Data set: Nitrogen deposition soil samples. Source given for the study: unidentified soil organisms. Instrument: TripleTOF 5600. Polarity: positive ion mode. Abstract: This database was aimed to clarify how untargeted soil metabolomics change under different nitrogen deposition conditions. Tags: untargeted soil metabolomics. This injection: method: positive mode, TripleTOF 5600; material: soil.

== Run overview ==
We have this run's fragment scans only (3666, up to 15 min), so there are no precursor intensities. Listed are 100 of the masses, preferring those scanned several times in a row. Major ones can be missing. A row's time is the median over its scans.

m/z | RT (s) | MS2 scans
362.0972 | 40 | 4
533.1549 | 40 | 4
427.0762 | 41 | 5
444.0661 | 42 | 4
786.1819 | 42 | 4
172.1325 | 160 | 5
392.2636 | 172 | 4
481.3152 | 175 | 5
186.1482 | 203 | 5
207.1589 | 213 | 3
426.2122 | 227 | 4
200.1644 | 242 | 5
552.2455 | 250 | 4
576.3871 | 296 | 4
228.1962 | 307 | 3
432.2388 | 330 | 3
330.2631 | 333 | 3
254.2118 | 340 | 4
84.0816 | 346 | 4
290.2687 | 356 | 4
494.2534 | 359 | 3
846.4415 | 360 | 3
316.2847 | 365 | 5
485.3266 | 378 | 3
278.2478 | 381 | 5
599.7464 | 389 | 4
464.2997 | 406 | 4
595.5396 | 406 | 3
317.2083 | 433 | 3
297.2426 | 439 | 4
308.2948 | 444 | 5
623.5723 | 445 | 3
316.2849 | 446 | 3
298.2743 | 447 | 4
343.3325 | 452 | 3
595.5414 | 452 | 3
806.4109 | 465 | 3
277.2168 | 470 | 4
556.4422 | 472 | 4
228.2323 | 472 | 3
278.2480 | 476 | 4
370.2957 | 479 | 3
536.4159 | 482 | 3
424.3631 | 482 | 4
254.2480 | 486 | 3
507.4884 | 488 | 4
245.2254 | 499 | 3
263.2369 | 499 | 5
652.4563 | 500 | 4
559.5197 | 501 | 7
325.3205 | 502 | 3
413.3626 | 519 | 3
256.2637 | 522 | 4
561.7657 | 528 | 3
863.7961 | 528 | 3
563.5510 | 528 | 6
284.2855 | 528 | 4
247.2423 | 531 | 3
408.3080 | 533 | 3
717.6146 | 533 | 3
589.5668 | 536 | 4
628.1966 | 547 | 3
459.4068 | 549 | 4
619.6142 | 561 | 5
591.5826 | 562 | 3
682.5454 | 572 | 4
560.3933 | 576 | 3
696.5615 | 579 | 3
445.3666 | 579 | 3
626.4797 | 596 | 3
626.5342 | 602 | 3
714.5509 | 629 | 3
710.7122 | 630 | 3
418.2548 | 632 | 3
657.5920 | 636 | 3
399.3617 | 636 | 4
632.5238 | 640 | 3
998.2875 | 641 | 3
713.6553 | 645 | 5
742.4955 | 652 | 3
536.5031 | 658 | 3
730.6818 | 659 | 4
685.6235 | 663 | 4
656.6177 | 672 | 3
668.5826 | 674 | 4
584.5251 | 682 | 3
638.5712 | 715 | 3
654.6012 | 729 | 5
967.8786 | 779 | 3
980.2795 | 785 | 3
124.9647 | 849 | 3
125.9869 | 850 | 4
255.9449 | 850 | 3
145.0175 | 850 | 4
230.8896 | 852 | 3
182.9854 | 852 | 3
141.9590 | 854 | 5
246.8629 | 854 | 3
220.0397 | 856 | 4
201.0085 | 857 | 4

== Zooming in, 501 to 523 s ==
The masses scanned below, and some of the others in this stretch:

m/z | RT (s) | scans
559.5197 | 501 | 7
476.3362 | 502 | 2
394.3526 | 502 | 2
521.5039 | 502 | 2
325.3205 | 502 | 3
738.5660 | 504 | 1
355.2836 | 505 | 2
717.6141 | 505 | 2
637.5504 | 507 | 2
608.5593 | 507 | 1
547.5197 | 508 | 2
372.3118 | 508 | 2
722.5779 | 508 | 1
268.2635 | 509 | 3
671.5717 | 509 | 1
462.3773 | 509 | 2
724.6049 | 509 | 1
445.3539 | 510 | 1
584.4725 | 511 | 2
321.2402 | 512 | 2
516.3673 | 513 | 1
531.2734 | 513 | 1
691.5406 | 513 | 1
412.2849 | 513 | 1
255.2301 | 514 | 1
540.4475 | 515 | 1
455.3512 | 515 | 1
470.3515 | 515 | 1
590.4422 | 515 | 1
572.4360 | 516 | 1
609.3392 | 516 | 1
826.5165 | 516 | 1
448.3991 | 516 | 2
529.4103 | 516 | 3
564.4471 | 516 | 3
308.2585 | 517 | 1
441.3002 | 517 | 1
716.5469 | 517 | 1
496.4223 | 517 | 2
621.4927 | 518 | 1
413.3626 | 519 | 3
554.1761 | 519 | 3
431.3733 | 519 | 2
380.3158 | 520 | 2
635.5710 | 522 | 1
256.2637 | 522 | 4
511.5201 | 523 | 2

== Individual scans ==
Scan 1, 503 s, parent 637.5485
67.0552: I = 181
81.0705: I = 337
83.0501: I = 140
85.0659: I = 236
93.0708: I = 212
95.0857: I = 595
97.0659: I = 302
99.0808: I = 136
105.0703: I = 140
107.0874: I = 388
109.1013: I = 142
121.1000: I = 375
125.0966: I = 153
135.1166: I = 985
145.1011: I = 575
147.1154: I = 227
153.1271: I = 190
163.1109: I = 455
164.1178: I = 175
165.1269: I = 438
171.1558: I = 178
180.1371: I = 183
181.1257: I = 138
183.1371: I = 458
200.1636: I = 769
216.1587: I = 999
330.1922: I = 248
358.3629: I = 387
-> Fragments with one fitting formula: 145.1011 C11H13+, 135.1166 C10H15+, 109.1013 C8H13+, 105.0703 C8H9+, 97.0659 C6H9O+, 95.0857 C7H11+, 93.0708 C7H9+, 85.0659 C5H9O+, 83.0501 C5H7O+, 81.0705 C6H9+, 67.0552 C5H7+. No confident formula. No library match.

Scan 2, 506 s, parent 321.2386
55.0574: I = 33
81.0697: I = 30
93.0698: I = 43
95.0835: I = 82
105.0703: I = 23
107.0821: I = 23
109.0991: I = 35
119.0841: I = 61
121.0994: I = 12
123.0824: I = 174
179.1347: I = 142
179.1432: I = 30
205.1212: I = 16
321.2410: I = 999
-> Fragments with one fitting formula: 105.0703 C8H9+, 93.0698 C7H9+, 81.0697 C6H9+. No confident formula. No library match.

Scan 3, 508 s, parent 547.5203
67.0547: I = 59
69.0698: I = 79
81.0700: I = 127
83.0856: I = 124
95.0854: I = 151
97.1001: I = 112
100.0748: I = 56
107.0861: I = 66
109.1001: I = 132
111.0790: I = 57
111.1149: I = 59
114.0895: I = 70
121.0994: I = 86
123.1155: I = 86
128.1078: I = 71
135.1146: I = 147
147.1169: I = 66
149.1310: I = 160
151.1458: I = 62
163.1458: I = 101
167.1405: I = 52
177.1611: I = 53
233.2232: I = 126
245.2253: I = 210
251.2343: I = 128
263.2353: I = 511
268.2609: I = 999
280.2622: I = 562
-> Fragments with one fitting formula: 147.1169 C11H15+, 128.1078 C7H14NO+, 107.0861 C8H11+, 97.1001 C7H13+, 95.0854 C7H11+, 83.0856 C6H11+, 81.0700 C6H9+, 69.0698 C5H9+, 67.0547 C5H7+. No confident formula. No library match.

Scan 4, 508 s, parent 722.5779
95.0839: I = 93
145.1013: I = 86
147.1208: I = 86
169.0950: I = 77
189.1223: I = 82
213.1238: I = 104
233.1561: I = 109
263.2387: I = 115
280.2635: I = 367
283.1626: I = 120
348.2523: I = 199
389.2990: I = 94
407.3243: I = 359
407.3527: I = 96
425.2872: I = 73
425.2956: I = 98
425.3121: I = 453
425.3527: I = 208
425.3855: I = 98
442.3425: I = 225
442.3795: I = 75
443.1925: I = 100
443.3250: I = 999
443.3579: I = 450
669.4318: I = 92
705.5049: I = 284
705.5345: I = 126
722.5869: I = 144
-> Fragments with one fitting formula: 145.1013 C11H13+. No confident formula. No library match.

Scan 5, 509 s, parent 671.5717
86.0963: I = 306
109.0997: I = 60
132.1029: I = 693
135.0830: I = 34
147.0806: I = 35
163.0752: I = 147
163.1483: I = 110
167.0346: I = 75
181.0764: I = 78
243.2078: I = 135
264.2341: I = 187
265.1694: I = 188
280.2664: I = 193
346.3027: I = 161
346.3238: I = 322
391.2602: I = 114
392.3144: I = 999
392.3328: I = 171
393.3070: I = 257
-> Fragments with one fitting formula: 163.1483 C12H19+, 132.1029 C6H14NO2+, 86.0963 C5H12N+. No confident formula. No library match.

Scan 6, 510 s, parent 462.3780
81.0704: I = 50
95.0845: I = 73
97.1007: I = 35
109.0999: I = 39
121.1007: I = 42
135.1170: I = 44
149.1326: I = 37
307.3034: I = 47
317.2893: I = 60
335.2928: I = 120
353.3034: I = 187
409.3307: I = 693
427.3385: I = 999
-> Probably MG 22:1;O2, C25H48O6, as [M+NH4]+. Estimated probability 0.75.
Peak assignments:
  427.3385 C25H47O5+ loss of H2O + NH3
  409.3307 C25H45O4+ loss of 2 H2O + NH3
  353.3034 C22H41O3+
  335.2928 C22H39O2+
  135.1170 C10H15+
  121.1007 C9H13+
  95.0845 C7H11+
  81.0704 C6H9+

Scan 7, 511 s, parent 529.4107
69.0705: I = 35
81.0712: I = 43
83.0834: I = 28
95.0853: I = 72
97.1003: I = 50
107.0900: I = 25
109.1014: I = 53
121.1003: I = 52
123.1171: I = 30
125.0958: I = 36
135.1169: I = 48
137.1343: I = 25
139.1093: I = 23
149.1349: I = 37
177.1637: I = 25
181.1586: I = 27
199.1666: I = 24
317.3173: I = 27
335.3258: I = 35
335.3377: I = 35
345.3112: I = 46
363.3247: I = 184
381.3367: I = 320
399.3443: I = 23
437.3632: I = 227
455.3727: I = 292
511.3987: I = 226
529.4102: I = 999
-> Ion formula probably C30H57O7+. Estimated probability 0.77.
Peak assignments:
  529.4102 precursor
  511.3987 C30H55O6+ loss of H2O
  455.3727 C27H51O5+ loss of C3H6O2
  437.3632 C27H49O4+ loss of C3H8O3
  399.3443 C24H47O4+ loss of C6H10O3
  381.3367 C24H45O3+ loss of C6H12O4
  363.3247 C24H43O2+ loss of C6H14O5
  181.1586 C12H21O+
  177.1637 C13H21+
  135.1169 C10H15+
  125.0958 C8H13O+
  123.1171 C9H15+
  121.1003 C9H13+
  109.1014 C8H13+
  97.1003 C7H13+
  95.0853 C7H11+
  69.0705 C5H9+

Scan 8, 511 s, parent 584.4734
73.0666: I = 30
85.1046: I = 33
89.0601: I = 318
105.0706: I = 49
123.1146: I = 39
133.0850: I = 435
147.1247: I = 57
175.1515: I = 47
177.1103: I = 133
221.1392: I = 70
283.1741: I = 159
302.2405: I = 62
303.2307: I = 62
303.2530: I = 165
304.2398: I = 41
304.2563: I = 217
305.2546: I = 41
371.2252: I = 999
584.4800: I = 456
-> Tentatively CCCCCCCCCCCCCCOCCOCCOCCOCCOCCOCCOCCOCCO or a related isomer (C30H62O9, [M+NH4]+). Estimated probability 0.51.
Candidates for C30H62O9 [M+NH4]+, with the chance of each:
  CCCCCCCCCCCCCCOCCOCCOCCOCCOCCOCCOCCOCCO (35%)
  CCCCCCCCCCCCC(C)OCCOCCOCCOCCOCCOCCOCCOCCO (in silico) (5%)
  not listed (60%)
Peak assignments:
  584.4800 precursor
  371.2252 C16H35O9+
  303.2530 C17H35O4+
  303.2307 C20H31O2+
  283.1741 C12H27O7+
  221.1392 C10H21O5+
  133.0850 C6H13O3+
  105.0706 C8H9+
  89.0601 C4H9O2+

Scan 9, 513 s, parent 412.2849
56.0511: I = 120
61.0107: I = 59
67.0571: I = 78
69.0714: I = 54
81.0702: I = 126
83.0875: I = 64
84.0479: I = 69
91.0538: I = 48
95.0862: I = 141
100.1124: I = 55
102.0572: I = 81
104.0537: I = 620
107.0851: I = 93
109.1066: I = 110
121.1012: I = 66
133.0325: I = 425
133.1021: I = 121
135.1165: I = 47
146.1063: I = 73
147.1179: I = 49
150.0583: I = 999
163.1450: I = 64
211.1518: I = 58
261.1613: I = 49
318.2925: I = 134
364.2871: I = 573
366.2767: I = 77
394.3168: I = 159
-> Tentative: FA 18:2 amide of methionine (C23H41NO3S, [M+H]+). Double-bond position and branching are not determined. Class: N-acyl amide.
Peak assignments:
  150.0583 C5H12NO2S+
  147.1179 C11H15+
  135.1165 C10H15+
  133.1021 C10H13+
  133.0325 C5H9O2S+
  121.1012 C9H13+
  107.0851 C8H11+
  104.0537 C4H10NS+
  95.0862 C7H11+
  91.0538 C7H7+
  81.0702 C6H9+
  61.0107 C2H5S+

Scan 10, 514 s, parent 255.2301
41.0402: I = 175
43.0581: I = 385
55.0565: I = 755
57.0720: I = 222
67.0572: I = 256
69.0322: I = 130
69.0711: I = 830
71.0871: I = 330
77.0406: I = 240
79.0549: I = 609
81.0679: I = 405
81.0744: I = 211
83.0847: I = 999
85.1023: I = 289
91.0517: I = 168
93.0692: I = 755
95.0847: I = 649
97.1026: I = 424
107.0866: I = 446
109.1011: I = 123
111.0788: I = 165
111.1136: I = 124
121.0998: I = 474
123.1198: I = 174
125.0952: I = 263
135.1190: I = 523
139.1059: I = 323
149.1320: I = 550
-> Ion formula probably C16H31O2+. This scan alone may not settle the call.

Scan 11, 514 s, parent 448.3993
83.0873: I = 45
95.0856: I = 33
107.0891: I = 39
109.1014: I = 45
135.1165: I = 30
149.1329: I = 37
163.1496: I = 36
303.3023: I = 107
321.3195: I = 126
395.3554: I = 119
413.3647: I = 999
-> Tentatively the lipid MG 22:0;O (C25H50O5, [M+NH4]+). Estimated probability 0.67.
Peak assignments:
  413.3647 C25H49O4+ loss of H2O + NH3
  303.3023 C22H39+
  109.1014 C8H13+

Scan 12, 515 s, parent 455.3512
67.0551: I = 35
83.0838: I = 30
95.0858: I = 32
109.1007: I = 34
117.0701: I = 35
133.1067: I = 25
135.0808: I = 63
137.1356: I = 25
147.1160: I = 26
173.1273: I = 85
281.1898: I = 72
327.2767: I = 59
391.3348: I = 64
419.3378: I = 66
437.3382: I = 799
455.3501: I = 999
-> Ion formula C30H47O3+; adduct and structure open. Estimated probability 0.98.
Peak assignments:
  455.3501 precursor
  437.3382 C30H45O2+ loss of H2O
  391.3348 C29H43+ loss of CH2O2 + H2O
  281.1898 C20H25O+ loss of C10H22O2
  135.0808 C9H11O+
  117.0701 C9H9+
  109.1007 C8H13+
  67.0551 C5H7+

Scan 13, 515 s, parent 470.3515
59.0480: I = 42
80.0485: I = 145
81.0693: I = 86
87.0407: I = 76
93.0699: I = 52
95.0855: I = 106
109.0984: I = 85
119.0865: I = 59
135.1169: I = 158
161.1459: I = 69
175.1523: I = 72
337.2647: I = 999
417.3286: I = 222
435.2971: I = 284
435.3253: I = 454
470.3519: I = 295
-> Fragments with one fitting formula: 135.1169 C10H15+, 119.0865 C9H11+, 95.0855 C7H11+, 93.0699 C7H9+. No confident formula. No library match.

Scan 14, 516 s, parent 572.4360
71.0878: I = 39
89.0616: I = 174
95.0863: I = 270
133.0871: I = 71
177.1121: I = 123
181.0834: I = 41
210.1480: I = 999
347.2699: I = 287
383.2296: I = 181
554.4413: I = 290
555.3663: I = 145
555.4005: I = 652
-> Ion formula probably C28H62NO10+. This spectrum alone may not be enough to confirm it.

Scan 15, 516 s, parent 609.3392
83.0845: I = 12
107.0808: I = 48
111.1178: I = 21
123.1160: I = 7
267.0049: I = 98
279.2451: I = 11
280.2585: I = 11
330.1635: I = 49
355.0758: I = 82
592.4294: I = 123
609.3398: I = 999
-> Ion formula probably C34H50NaO8+. This ion alone may not settle the call.

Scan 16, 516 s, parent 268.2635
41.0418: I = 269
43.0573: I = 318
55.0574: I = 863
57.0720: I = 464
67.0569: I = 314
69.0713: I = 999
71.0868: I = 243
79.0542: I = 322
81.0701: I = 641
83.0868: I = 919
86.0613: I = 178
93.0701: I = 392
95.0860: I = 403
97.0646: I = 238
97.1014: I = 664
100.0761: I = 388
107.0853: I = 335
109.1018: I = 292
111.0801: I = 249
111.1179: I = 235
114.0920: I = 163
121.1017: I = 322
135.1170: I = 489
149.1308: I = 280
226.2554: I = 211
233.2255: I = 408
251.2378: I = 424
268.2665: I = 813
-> Precursor loses NH3 to 251.2378, H2O + NH3 to 233.2255. Fragments with one fitting formula: 114.0920 C6H12NO+, 111.1179 C8H15+, 109.1018 C8H13+, 97.1014 C7H13+, 95.0860 C7H11+, 86.0613 C4H8NO+, 81.0701 C6H9+. No confident formula. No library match.

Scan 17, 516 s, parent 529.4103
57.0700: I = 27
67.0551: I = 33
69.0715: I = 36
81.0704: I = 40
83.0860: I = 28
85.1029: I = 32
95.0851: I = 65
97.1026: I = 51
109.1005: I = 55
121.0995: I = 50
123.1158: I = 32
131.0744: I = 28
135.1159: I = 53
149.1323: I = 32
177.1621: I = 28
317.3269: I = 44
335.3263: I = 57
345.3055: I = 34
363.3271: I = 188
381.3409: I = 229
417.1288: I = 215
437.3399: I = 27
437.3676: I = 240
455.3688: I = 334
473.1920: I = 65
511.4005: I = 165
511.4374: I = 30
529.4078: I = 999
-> Ion formula probably C30H57O7+. This scan alone may not settle the call.

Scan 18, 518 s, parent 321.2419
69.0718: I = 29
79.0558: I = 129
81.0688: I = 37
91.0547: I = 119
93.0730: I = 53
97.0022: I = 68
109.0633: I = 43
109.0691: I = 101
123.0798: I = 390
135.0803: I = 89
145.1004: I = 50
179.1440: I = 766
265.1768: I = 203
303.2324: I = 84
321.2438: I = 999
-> Ion formula probably C20H33O3+. This scan alone may not settle the call. Estimated probability 0.85.
Candidates for C20H32O3 [M+H]+, with the chance of each:
  12,15-Epoxy-13,14-dimethyloctadeca-12,14,16-trienoic acid, CC=Cc1oc(CCCCCCCCCCC(=O)O)c(C)c1C (4%)
  CCCCCc1oc(C=CCCCCCCC(=O)O)c(C)c1C (in silico) (3%)
  CCCCCCCC=C1C(=O)C=CC1CCCCCCC(=O)O (3%)
  not listed (90%)
Peak assignments:
  321.2438 precursor
  303.2324 C20H31O2+ loss of H2O
  179.1440 C12H19O+ loss of C8H14O2
  145.1004 C11H13+ loss of C9H20O3
  135.0803 C9H11O+ loss of C11H22O2
  123.0798 C8H11O+ loss of C12H22O2
  91.0547 C7H7+
  81.0688 C6H9+

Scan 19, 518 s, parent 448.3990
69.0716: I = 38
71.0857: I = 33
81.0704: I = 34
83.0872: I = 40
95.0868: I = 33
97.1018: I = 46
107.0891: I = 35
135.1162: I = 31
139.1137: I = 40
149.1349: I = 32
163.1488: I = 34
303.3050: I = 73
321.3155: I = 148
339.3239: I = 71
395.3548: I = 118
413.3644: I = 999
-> Tentatively the lipid MG 22:0;O (C25H50O5, [M+NH4]+). Estimated probability 0.67.
Peak assignments:
  413.3644 C25H49O4+ loss of H2O + NH3
  395.3548 C25H47O3+ loss of 2 H2O + NH3
  339.3239 C22H43O2+
  321.3155 C22H41O+
  303.3050 C22H39+
  97.1018 C7H13+

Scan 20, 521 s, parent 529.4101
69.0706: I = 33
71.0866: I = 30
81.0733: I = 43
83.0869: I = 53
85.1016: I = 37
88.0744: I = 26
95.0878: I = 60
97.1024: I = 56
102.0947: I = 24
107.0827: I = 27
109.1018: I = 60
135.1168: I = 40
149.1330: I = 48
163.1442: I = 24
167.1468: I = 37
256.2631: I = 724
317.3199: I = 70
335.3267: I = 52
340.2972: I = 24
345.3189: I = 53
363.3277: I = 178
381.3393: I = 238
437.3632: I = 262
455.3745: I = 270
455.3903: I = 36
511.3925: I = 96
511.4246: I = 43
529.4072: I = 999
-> Ion formula probably C30H57O7+. This scan alone may not settle the call. Estimated probability 0.68.
Peak assignments:
  529.4072 precursor
  455.3745 C27H51O5+ loss of C3H6O2
  437.3632 C27H49O4+ loss of C3H8O3
  381.3393 C24H45O3+ loss of C6H12O4
  363.3277 C24H43O2+ loss of C6H14O5
  317.3199 C23H41+
  149.1330 C11H17+
  135.1168 C10H15+
  109.1018 C8H13+
  97.1024 C7H13+
  85.1016 C6H13+
  71.0866 C5H11+
  69.0706 C5H9+

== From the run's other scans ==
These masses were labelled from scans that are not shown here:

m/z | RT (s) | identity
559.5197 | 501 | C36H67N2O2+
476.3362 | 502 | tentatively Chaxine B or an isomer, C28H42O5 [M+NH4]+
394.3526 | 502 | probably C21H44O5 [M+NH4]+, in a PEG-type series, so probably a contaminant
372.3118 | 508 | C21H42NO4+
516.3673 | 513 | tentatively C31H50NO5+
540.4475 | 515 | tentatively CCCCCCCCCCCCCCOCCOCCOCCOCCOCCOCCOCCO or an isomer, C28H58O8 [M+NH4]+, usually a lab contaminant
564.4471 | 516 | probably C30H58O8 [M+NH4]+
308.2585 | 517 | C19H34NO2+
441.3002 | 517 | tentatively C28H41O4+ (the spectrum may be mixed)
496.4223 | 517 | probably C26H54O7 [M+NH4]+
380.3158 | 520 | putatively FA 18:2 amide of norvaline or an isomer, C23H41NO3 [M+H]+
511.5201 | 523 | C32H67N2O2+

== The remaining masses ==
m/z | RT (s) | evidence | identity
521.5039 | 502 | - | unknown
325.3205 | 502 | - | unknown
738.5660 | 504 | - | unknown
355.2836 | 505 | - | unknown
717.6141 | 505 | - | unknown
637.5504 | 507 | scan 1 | unknown
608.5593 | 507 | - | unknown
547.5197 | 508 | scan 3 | unknown
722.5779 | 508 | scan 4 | unknown
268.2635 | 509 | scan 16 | unknown
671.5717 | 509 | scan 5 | unknown
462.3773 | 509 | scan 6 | likely MG 22:1;O2, C25H48O6 [M+NH4]+
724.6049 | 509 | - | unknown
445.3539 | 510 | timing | probably [M+H]+ of the molecule that gives 462.3773 (likely MG 22:1;O2)
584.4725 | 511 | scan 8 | tentatively CCCCCCCCCCCCCCOCCOCCOCCOCCOCCOCCOCCOCCO or an isomer, C30H62O9 [M+NH4]+, usually a lab contaminant
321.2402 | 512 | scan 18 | tentatively C20H33O3+
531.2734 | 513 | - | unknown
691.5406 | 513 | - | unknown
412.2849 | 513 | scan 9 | tentatively FA 18:2 amide of methionine or an isomer, C23H41NO3S [M+H]+
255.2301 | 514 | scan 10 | tentatively C16H31O2+
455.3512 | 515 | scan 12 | C30H47O3+
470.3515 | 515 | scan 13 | unknown
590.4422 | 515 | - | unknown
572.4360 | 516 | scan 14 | tentatively C28H62NO10+
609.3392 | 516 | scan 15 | tentatively C34H50NaO8+
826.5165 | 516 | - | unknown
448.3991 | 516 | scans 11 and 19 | tentatively MG 22:0;O, C25H50O5 [M+NH4]+
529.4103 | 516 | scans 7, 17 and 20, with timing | probably [M+H-H2O]+ of the molecule that gives 564.4471 (C30H58O8)
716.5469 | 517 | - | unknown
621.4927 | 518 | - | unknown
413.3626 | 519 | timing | probably [M+H-H2O]+ of the molecule that gives 448.3991 (tentatively MG 22:0;O)
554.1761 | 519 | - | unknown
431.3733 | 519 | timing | probably [M+H]+ of the molecule that gives 448.3991 (tentatively MG 22:0;O)
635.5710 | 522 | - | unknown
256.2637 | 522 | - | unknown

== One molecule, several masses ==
- At 509 s, 2 masses probably come from one molecule, likely MG 22:1;O2 (C25H48O6): 462.3773 [M+NH4]+ and 445.3539 [M+H]+.
- At 516 s, 3 masses probably come from one molecule, tentatively MG 22:0;O (C25H50O5): 448.3991 [M+NH4]+, 431.3733 [M+H]+ and 413.3626 [M+H-H2O]+.
- At 516 s, 2 masses probably come from one molecule, C30H58O8: 564.4471 [M+NH4]+ and 529.4103 [M+H-H2O]+.